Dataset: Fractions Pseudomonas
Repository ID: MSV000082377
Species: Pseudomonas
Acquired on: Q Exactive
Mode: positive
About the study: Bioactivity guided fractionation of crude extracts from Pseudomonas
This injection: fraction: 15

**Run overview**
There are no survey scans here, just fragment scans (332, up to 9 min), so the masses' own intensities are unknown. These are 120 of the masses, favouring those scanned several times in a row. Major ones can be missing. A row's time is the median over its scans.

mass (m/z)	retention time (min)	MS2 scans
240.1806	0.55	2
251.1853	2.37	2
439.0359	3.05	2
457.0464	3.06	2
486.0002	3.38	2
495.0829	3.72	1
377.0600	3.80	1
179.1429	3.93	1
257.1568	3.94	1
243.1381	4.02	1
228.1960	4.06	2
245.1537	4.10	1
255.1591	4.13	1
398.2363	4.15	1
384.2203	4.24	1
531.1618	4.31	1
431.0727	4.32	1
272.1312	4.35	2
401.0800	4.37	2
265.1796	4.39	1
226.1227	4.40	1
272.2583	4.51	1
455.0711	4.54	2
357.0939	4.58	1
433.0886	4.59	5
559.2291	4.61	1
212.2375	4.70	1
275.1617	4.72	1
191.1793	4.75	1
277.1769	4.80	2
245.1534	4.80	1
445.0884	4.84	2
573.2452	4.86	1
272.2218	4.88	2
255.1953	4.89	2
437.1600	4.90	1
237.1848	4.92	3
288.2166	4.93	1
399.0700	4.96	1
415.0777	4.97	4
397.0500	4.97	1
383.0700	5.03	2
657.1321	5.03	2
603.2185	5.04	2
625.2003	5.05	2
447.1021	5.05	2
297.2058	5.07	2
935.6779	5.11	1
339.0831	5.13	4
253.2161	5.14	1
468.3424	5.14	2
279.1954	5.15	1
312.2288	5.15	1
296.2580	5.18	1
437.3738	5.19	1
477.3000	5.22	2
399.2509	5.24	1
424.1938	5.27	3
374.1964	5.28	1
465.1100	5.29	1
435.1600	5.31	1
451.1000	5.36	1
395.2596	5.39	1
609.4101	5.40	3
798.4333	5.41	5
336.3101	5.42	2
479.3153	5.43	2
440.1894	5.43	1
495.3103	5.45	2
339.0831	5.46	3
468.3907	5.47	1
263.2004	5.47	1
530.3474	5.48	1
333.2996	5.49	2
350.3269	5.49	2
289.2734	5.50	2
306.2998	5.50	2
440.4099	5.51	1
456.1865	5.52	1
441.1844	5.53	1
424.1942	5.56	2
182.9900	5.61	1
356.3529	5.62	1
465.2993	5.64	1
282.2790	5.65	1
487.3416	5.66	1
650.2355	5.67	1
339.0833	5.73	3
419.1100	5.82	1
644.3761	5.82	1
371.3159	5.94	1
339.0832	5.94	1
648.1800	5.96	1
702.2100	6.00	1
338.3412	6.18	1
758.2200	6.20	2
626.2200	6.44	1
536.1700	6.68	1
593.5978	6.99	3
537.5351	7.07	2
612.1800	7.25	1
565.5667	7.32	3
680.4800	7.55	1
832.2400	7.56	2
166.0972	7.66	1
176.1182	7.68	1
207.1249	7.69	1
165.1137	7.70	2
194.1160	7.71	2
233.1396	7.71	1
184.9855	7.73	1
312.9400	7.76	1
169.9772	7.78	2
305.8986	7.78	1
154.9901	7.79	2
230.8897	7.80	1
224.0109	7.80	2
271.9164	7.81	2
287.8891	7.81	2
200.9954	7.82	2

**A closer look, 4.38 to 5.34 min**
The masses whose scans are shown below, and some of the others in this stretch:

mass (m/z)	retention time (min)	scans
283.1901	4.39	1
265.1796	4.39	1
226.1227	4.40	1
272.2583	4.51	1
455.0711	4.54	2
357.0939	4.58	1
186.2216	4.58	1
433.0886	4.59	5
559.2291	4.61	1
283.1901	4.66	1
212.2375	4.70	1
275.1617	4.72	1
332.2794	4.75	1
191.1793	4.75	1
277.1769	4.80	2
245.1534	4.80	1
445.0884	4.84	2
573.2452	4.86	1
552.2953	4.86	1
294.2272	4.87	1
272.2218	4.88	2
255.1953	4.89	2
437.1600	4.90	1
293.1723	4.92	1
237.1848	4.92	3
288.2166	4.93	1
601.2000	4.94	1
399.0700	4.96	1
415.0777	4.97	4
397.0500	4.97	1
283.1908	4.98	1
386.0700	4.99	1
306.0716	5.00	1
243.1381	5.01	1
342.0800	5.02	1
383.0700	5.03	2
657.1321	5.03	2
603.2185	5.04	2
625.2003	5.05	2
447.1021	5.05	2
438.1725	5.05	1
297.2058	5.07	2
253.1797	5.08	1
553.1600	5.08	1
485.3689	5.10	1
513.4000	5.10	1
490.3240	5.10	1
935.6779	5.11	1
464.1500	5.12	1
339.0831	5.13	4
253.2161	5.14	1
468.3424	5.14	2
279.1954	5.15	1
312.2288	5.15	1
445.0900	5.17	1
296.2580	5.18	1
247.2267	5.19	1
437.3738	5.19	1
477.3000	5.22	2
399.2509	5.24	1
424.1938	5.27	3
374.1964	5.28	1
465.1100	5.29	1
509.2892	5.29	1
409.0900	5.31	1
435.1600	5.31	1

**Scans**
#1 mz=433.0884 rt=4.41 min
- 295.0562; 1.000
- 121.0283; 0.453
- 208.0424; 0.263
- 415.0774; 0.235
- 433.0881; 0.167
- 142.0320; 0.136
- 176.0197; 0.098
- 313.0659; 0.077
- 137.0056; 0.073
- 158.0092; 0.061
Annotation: C20H21N2O5S2+; most likely C20H20N2O5S2 as [M+H]+. No structure assigned.
Peaks:
  121.0283: C7H5O2+
  137.0056: C7H5OS+
  142.0320: C6H8NOS+
  176.0197: C6H10NOS2+
  208.0424: C10H10NO2S+
  295.0562: C13H15N2O2S2+
  313.0659: C13H17N2O3S2+
  415.0774: C20H19N2O4S2+
  433.0881: precursor

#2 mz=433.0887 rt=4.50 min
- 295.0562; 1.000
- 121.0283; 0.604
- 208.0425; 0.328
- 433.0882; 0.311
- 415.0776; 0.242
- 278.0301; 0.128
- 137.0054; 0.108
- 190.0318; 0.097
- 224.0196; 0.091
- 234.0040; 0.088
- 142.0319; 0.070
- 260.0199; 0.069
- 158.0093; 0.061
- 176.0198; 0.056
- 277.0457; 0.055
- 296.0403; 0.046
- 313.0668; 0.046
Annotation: C20H21N2O5S2+; most likely C20H20N2O5S2 as [M+H]+. No structure assigned.
Peaks:
  121.0283: C7H5O2+
  137.0054: C7H5OS+
  142.0319: C6H8NOS+
  176.0198: C6H10NOS2+
  190.0318: C10H8NOS+
  208.0425: C10H10NO2S+
  224.0196: C10H10NOS2+
  234.0040: C11H8NOS2+
  260.0199: C13H10NOS2+
  277.0457: C13H13N2OS2+
  278.0301: C13H12NO2S2+
  295.0562: C13H15N2O2S2+
  296.0403: C13H14NO3S2+
  313.0668: C13H17N2O3S2+
  415.0776: C20H19N2O4S2+
  433.0882: precursor

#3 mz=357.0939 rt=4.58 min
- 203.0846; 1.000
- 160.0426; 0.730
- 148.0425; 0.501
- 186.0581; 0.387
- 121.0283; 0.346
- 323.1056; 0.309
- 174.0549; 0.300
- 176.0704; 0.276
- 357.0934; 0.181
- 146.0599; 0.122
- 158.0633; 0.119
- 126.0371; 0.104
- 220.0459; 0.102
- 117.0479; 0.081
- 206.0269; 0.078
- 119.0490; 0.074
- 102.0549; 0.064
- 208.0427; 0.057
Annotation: C15H21N2O4S2+; most likely C15H20N2O4S2 as [M+H]+. No structure assigned.
Peaks:
  102.0549: C4H8NO2+
  117.0479: C4H9N2S+
  119.0490: C8H7O+
  121.0283: C7H5O2+
  126.0371: C6H8NS+
  146.0599: C9H8NO+
  148.0425: C5H10NO2S+
  158.0633: C7H12NOS+
  160.0426: C6H10NO2S+
  174.0549: C10H8NO2+
  176.0704: C10H10NO2+
  186.0581: C8H12NO2S+
  203.0846: C8H15N2O2S+
  206.0269: C10H8NO2S+
  208.0427: C10H10NO2S+
  220.0459: C8H14NO2S2+
  323.1056: C15H19N2O4S+
  357.0934: precursor

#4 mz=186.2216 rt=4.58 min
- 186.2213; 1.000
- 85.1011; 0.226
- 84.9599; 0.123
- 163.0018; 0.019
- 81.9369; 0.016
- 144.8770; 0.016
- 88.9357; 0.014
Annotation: Composition C12H28N+; not identified further.
Peaks:
  85.1011: C6H13+
  186.2213: precursor

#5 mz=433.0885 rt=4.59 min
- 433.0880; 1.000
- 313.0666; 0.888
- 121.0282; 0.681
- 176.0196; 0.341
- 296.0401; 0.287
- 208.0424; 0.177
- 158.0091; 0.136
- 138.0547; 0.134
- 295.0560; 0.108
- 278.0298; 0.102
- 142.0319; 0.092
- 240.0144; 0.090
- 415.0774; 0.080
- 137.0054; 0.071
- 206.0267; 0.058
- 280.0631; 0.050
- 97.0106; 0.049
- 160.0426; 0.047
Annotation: C20H21N2O5S2+; most likely C20H20N2O5S2 as [M+H]+. No structure assigned.
Peaks:
  97.0106: C5H5S+
  121.0282: C7H5O2+
  137.0054: C7H5OS+
  138.0547: C7H8NO2+
  142.0319: C6H8NOS+
  160.0426: C6H10NO2S+
  176.0196: C6H10NOS2+
  206.0267: C10H8NO2S+
  208.0424: C10H10NO2S+
  240.0144: C10H10NO2S2+
  278.0298: C13H12NO2S2+
  280.0631: C13H14NO4S+
  295.0560: C13H15N2O2S2+
  296.0401: C13H14NO3S2+
  313.0666: C13H17N2O3S2+
  415.0774: C20H19N2O4S2+
  433.0880: precursor

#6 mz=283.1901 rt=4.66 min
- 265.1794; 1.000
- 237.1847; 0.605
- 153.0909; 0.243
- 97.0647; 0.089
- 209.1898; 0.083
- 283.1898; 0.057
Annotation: C16H27O4+; most likely C16H26O4 as [M+H]+. No structure assigned.
Peaks:
  97.0647: C6H9O+
  153.0909: C9H13O2+
  209.1898: C14H25O+
  237.1847: C15H25O2+
  265.1794: C16H25O3+
  283.1898: precursor

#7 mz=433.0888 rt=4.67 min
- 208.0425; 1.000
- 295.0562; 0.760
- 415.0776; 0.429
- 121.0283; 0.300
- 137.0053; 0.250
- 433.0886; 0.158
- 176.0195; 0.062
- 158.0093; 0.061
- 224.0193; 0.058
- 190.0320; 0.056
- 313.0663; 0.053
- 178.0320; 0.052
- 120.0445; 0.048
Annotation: C20H21N2O5S2+; most likely C20H20N2O5S2 as [M+H]+. No structure assigned.
Peaks:
  120.0445: C7H6NO+
  121.0283: C7H5O2+
  137.0053: C7H5OS+
  158.0093: C6H8NS2+
  176.0195: C6H10NOS2+
  178.0320: C9H8NOS+
  190.0320: C10H8NOS+
  208.0425: C10H10NO2S+
  224.0193: C10H10NOS2+
  295.0562: C13H15N2O2S2+
  313.0663: C13H17N2O3S2+
  415.0776: C20H19N2O4S2+
  433.0886: precursor

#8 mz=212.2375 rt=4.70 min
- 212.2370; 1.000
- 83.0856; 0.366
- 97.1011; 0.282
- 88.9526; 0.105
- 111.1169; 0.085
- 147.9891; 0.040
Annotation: Composition C14H30N+; not identified further.
Peaks:
  83.0856: C6H11+
  97.1011: C7H13+
  111.1169: C8H15+
  212.2370: precursor

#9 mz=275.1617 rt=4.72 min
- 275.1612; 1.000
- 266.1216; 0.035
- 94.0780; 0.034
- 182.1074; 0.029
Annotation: C15H24NaO3+; most likely C15H24O3 as [M+Na]+. No structure assigned. Another ion of the same compound would help confirm this.

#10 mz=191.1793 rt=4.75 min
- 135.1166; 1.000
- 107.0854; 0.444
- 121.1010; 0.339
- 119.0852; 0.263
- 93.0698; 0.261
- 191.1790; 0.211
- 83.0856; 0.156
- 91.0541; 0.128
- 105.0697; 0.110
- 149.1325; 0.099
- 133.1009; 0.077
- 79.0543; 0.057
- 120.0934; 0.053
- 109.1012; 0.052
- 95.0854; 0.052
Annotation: Composition C14H23+; not identified further. May be an in-source fragment.
Peaks:
  79.0543: C6H7+
  83.0856: C6H11+
  91.0541: C7H7+
  93.0698: C7H9+
  95.0854: C7H11+
  105.0697: C8H9+
  107.0854: C8H11+
  109.1012: C8H13+
  119.0852: C9H11+
  121.1010: C9H13+
  133.1009: C10H13+
  135.1166: C10H15+
  149.1325: C11H17+
  191.1790: precursor

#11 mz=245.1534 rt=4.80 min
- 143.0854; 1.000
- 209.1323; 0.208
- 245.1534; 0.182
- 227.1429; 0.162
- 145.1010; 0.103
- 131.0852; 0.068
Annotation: Composition C16H21O2+; not identified further.
Peaks:
  131.0852: C10H11+
  143.0854: C11H11+
  145.1010: C11H13+
  209.1323: C16H17+
  227.1429: C16H19O+
  245.1534: precursor

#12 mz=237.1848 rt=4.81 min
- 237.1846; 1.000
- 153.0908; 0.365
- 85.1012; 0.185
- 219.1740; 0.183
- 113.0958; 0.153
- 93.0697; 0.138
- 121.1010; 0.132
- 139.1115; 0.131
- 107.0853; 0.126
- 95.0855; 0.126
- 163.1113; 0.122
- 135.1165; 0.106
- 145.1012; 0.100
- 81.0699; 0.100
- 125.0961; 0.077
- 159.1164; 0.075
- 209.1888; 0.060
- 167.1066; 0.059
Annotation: Composition C15H25O2+; not identified further.
Peaks:
  81.0699: C6H9+
  85.1012: C6H13+
  93.0697: C7H9+
  95.0855: C7H11+
  107.0853: C8H11+
  113.0958: C7H13O+
  121.1010: C9H13+
  125.0961: C8H13O+
  135.1165: C10H15+
  139.1115: C9H15O+
  153.0908: C9H13O2+
  159.1164: C12H15+
  163.1113: C11H15O+
  167.1066: C10H15O2+
  209.1888: C14H25O+
  219.1740: C15H23O+
  237.1846: precursor

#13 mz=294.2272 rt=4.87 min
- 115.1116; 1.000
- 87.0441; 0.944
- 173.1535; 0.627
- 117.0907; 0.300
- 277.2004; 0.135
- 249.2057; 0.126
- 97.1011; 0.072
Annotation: C14H32NO5+; most likely C14H28O5 as [M+NH4]+. No structure assigned.
Peaks:
  87.0441: C4H7O2+
  97.1011: C7H13+
  115.1116: C7H15O+
  117.0907: C6H13O2+
  173.1535: C10H21O2+
  249.2057: C13H29O4+
  277.2004: C14H29O5+
Structure candidates for C14H28O5 [M+NH4]+, most likely first:
  2-[2-(2-butoxypropoxy)propoxy]propyl formate, CCCCOC(C)COC(C)COC(C)COC=O, p=9%
  CCCCOCC(C)OCC(C)OCC(C)OC=O (in silico), p=7%
  CCCCOCCCOCCCOCCCOC=O (in silico), p=3%
  2-[2-(2-butan-2-yloxypropoxy)propoxy]propyl formate, CCC(C)OC(C)COC(C)COC(C)COC=O, p=3%
  not listed, p=78%

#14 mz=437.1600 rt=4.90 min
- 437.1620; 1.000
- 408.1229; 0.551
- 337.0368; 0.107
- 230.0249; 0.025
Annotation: Tentative formulas, best first: C20H30NaO7S+, score 0.35.

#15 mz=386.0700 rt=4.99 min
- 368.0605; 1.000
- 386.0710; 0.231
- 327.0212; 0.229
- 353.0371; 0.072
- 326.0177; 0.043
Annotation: Losses from the precursor: H2O to 368.0605. Tentative formulas, best first: C15H16NO11+, score 0.66; C21H18Cl2NO2+, score 0.22. If right, neutral C15H15NO11, [M+H]+.

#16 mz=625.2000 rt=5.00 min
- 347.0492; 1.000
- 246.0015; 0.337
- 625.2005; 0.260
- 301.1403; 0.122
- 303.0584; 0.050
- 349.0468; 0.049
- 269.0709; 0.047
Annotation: Tentative formulas, best first: C35H33N2O7S+, score 0.09.

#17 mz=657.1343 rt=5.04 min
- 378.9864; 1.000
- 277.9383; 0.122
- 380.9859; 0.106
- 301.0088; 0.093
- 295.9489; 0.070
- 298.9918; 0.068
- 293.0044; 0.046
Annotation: Reads as inorganic or metal-containing ion.

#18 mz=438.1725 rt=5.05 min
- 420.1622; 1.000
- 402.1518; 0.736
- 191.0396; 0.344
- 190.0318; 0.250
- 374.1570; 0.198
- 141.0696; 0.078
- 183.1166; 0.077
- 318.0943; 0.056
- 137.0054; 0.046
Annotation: Composition C25H28NO4S+; not identified further. This scan alone may not settle the call.
Peaks:
  137.0054: C7H5OS+
  141.0696: C11H9+
  183.1166: C14H15+
  190.0318: C10H8NOS+
  191.0396: C10H9NOS+•
  318.0943: C20H16NOS+
  374.1570: C24H24NOS+
  402.1518: C25H24NO2S+
  420.1622: C25H26NO3S+

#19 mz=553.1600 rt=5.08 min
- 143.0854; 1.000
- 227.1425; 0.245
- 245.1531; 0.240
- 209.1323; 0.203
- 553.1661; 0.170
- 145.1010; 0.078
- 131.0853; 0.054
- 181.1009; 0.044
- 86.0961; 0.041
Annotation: Tentative formulas, best first: C18H33O19+, score 0.76; C31H25N2O8+, score 0.17. If right, neutral C18H32O19, [M+H]+. Under C18H33O19+: fragment formulas: 227.1425 C16H19O+, 209.1323 C16H17+, 181.1009 C14H13+, 145.1010 C11H13+, 143.0854 C11H11+, 131.0853 C10H11+.

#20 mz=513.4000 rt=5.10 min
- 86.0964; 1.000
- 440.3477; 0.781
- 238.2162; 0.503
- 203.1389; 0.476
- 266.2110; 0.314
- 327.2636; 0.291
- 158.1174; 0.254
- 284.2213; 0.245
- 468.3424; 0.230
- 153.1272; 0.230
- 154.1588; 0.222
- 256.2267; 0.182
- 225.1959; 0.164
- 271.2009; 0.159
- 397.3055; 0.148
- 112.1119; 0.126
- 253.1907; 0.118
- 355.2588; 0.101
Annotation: [M+NH4]+ of C27H49N3O5; a weak lead is Xefoampeptide B, CCCCCCCC1CC(=O)NC(CC(C)C)C(=O)NC(CC(C)C)C(=O)NC(C(C)C)C(=O)O1 or something close to it.
Peaks:
  86.0964: C5H12N+
  112.1119: C7H14N+
  153.1272: C10H17O+
  154.1588: C10H20N+
  158.1174: C8H16NO2+
  203.1389: C9H19N2O3+
  225.1959: C13H25N2O+
  238.2162: C15H28NO+
  253.1907: C14H25N2O2+
  256.2267: C15H30NO2+
  266.2110: C16H28NO2+
  271.2009: C14H27N2O3+
  284.2213: C16H30NO3+
  327.2636: C18H35N2O3+
  355.2588: C19H35N2O4+
  397.3055: C22H41N2O4+
  440.3477: C24H46N3O4+
  468.3424: C25H46N3O5+

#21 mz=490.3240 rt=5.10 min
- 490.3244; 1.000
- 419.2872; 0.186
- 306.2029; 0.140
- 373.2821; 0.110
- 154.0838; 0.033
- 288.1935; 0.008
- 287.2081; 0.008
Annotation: C25H45N3NaO5+; most likely C25H45N3O5 as [M+Na]+. No structure assigned.
Peaks:
  154.0838: C6H13NNaO2+
  287.2081: C16H28N2NaO+
  288.1935: C16H27NNaO2+
  373.2821: C21H38N2NaO2+
  419.2872: C22H40N2NaO4+
  490.3244: precursor

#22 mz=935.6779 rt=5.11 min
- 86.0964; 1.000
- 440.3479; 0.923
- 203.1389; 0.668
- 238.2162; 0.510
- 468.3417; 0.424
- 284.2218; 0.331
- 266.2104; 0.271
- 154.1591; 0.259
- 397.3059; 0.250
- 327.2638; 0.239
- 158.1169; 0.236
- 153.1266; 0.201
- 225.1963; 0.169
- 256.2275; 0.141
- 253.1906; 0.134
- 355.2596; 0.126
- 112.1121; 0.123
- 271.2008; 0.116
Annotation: Comes out with scan 21, and the two masses fit one molecule, C25H45N3O5, as [M+Na]+ there and [2M+H]+ here. So this ion is probably C50H91N6O10+.
Peaks:
  86.0964: C5H12N+
  112.1121: C7H14N+
  153.1266: C10H17O+
  154.1591: C10H20N+
  158.1169: C8H16NO2+
  203.1389: C9H19N2O3+
  225.1963: C13H25N2O+
  238.2162: C15H28NO+
  253.1906: C14H25N2O2+
  256.2275: C15H30NO2+
  266.2104: C16H28NO2+
  271.2008: C14H27N2O3+
  284.2218: C16H30NO3+
  327.2638: C18H35N2O3+
  440.3479: C24H46N3O4+
  468.3417: C25H46N3O5+

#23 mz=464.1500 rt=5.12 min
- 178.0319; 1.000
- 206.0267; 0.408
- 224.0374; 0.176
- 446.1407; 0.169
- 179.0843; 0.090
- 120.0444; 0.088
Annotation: Best ion formula, uncertain: C24H27NNaO5S+. Another ion of the same compound would help confirm this.
Peaks:
  120.0444: C7H6NO+
  178.0319: C9H8NOS+
  206.0267: C10H8NO2S+
  224.0374: C10H10NO3S+
  446.1407: C24H25NNaO4S+

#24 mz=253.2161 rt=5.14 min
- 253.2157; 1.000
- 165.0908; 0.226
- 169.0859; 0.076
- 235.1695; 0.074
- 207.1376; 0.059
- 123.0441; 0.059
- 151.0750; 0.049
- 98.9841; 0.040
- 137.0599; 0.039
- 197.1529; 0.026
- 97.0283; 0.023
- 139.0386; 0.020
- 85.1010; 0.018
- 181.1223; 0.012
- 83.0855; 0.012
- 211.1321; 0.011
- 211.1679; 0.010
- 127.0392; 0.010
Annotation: Losses from the precursor: C4H8 to 197.1529. Small ions: 85.1010 C6H13+, 83.0855 C6H11+.

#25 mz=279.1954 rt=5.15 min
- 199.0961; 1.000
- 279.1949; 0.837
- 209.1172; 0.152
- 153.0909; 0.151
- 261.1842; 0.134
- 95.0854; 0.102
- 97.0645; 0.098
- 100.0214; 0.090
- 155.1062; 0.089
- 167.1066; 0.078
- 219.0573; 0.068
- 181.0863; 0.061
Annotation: Composition C17H27O3+; not identified further.

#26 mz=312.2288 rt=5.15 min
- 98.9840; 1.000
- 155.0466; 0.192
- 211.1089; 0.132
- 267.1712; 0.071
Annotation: C14H35NO4P+; most likely C14H31O4P as [M+NH4]+. No structure assigned.
Peaks:
  98.9840: H4O4P+
  155.0466: C4H12O4P+
  211.1089: C8H20O4P+
  267.1712: C12H28O4P+
Structure candidates for C14H31O4P [M+NH4]+, most likely first:
  dibutyl hexyl phosphate, CCCCCCOP(=O)(OCCCC)OCCCC, p=11%
  butyl ethyl octyl phosphate, CCCCCCCCOP(=O)(OCC)OCCCC, p=4%
  not listed, p=85%

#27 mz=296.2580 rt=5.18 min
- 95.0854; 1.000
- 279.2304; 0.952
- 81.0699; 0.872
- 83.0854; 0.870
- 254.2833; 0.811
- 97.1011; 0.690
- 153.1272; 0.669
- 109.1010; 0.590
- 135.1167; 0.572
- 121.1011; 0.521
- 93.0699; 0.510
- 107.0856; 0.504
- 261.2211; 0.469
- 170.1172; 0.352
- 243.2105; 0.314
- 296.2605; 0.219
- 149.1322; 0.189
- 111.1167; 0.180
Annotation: Composition C18H34NO2+; not identified further.
Peaks:
  81.0699: C6H9+
  83.0854: C6H11+
  93.0699: C7H9+
  95.0854: C7H11+
  97.1011: C7H13+
  107.0856: C8H11+
  109.1010: C8H13+
  111.1167: C8H15+
  121.1011: C9H13+
  135.1167: C10H15+
  149.1322: C11H17+
  153.1272: C10H17O+
  170.1172: C9H16NO2+
  243.2105: C18H27+
  261.2211: C18H29O+
  279.2304: C18H31O2+
  296.2605: precursor

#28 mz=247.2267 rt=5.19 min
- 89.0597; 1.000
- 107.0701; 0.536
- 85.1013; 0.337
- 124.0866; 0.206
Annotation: C14H31O3+; most likely C14H30O3 as [M+H]+. No structure assigned. Class: Organooxygen compounds.
Peaks:
  85.1013: C6H13+
  107.0701: C4H11O3+
Structure candidates for C14H30O3 [M+H]+, most likely first:
  2-(2-decoxyethoxy)ethanol, CCCCCCCCCCOCCOCCO, p=58%
  2-[2-(8-methylnonoxy)ethoxy]ethanol, CC(C)CCCCCCCOCCOCCO, p=5%
  not listed, p=37%

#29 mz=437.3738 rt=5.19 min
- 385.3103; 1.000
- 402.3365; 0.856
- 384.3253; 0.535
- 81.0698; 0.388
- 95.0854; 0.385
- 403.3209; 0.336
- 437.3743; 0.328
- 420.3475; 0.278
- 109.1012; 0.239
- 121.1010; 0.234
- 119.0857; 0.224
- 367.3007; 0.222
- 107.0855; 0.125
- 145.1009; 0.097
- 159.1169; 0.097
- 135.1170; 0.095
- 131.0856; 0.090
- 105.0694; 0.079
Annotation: Losses from the precursor: NH3 to 420.3475, H2O + NH3 to 402.3365. Tentative formulas, best first: C26H49N2O3+, score 0.89. If right, neutral C26H48N2O3, [M+H]+. Under C26H49N2O3+: assigned product ions: 420.3475 C26H46NO3+, 402.3365 C26H44NO2+, 384.3253 C26H42NO+, 159.1169 C12H15+, 145.1009 C11H13+, 135.1170 C10H15+, 131.0856 C10H11+, 121.1010 C9H13+, 119.0857 C9H11+, 109.1012 C8H13+, 107.0855 C8H11+, 105.0694 C8H9+, 95.0854 C7H11+, 81.0698 C6H9+.

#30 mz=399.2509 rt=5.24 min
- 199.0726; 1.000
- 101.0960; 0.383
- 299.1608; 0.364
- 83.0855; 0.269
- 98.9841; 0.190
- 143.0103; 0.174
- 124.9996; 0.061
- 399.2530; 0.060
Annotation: Putatively Tri(butoxyethyl)phosphate (C18H39O7P, [M+H]+): CCCCOCCOP(=O)(OCCOCCCC)OCCOCCCC.
Peaks:
  83.0855: C6H11+
  98.9841: H4O4P+
  101.0960: C6H13O+
  124.9996: C2H6O4P+
  143.0103: C2H8O5P+
  199.0726: C6H16O5P+
  299.1608: C12H28O6P+
  399.2530: precursor

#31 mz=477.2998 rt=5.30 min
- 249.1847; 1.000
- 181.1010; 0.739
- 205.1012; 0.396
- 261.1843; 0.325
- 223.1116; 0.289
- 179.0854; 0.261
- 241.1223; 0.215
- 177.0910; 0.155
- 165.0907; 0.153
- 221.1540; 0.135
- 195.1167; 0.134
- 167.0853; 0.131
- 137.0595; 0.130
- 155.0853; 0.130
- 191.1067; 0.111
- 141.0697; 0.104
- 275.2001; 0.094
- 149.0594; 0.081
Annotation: Best ion formula, uncertain: C31H41O4+. This scan alone may not settle the call.
Peaks:
  137.0595: C8H9O2+
  141.0697: C11H9+
  149.0594: C9H9O2+
  155.0853: C12H11+
  165.0907: C10H13O2+
  167.0853: C13H11+
  177.0910: C11H13O2+
  179.0854: C14H11+
  181.1010: C14H13+
  191.1067: C12H15O2+
  195.1167: C15H15+
  205.1012: C16H13+
  221.1540: C14H21O2+
  223.1116: C16H15O+
  241.1223: C16H17O2+
  249.1847: C16H25O2+
  261.1843: C17H25O2+
  275.2001: C18H27O2+

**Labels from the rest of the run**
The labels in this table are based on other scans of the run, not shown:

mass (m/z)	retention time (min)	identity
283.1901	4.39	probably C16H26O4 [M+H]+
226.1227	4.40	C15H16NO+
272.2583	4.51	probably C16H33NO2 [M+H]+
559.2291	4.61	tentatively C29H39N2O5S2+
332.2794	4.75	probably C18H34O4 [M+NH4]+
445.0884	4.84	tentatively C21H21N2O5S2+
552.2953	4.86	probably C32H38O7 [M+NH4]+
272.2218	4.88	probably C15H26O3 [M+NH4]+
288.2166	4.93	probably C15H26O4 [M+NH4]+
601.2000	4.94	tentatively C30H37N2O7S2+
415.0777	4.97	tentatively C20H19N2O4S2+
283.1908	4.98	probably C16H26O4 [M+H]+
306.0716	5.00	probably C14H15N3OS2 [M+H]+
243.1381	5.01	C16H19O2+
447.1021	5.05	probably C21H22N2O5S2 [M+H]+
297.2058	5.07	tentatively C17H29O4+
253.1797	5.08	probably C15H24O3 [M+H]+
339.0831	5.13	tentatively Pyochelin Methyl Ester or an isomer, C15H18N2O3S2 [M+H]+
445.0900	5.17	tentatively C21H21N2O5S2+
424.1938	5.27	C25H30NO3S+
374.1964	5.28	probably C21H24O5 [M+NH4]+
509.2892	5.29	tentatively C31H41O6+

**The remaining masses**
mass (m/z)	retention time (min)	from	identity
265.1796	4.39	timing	probably [M+H-H2O]+ of the molecule that gives 283.1901 (C16H26O4)
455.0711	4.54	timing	probably [M+Na]+ of the molecule that gives 433.0886 (C20H20N2O5S2)
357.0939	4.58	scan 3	probably C15H20N2O4S2 [M+H]+
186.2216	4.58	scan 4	C12H28N+
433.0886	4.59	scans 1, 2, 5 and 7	probably C20H20N2O5S2 [M+H]+
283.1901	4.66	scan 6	probably C16H26O4 [M+H]+
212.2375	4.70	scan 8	C14H30N+
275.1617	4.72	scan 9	probably C15H24O3 [M+Na]+
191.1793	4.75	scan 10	C14H23+
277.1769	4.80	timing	probably [M+Na]+ of the molecule that gives 272.2218 (C15H26O3)
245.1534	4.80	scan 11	C16H21O2+
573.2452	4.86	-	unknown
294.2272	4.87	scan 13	probably C14H28O5 [M+NH4]+
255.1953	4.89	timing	probably [M+H]+ of the molecule that gives 272.2218 (C15H26O3)
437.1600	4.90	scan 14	unknown
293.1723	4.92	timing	probably [M+Na]+ of the molecule that gives 288.2166 (C15H26O4)
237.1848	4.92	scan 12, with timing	probably [M+H-H2O]+ of the molecule that gives 272.2218 (C15H26O3)
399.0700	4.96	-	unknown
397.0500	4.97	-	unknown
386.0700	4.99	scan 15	unknown
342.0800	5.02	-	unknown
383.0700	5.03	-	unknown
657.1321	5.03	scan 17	probably an inorganic or metal-containing ion
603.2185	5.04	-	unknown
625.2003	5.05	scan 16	unknown
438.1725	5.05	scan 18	probably C25H28NO4S+
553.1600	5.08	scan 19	unknown
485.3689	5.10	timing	probably [M+NH4]+ of the molecule that gives 490.3240 (C25H45N3O5)
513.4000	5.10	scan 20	tentatively Xefoampeptide B or an isomer, C27H49N3O5 [M+NH4]+
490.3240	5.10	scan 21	probably C25H45N3O5 [M+Na]+
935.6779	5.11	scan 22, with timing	probably [2M+H]+ of the molecule that gives 490.3240 (C25H45N3O5)
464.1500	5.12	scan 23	tentatively C24H27NNaO5S+
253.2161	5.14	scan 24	unknown
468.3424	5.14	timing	probably [M+H]+ of the molecule that gives 490.3240 (C25H45N3O5)
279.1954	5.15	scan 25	probably C17H27O3+
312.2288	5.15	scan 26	probably C14H31O4P [M+NH4]+
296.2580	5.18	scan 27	C18H34NO2+
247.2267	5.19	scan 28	probably C14H30O3 [M+H]+
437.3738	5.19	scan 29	unknown
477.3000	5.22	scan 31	tentatively C31H41O4+
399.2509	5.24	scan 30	putatively Tri(butoxyethyl)phosphate, C18H39O7P [M+H]+, usually a lab contaminant
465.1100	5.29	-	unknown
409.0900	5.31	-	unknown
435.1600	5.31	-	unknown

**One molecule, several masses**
- At 4.39 min, 2 masses probably come from one molecule, C16H26O4: 283.1901 [M+H]+ and 265.1796 [M+H-H2O]+.
- At 4.59 min, 2 masses probably come from one molecule, C20H20N2O5S2: 433.0886 [M+H]+ and 455.0711 [M+Na]+.
- At 4.88 min, 4 masses probably come from one molecule, C15H26O3: 272.2218 [M+NH4]+, 255.1953 [M+H]+, 277.1769 [M+Na]+ and 237.1848 [M+H-H2O]+.
- At 4.93 min, 2 masses probably come from one molecule, C15H26O4: 288.2166 [M+NH4]+ and 293.1723 [M+Na]+.
- At 5.10 min, 4 masses probably come from one molecule, C25H45N3O5: 490.3240 [M+Na]+, 468.3424 [M+H]+, 485.3689 [M+NH4]+ and 935.6779 [2M+H]+.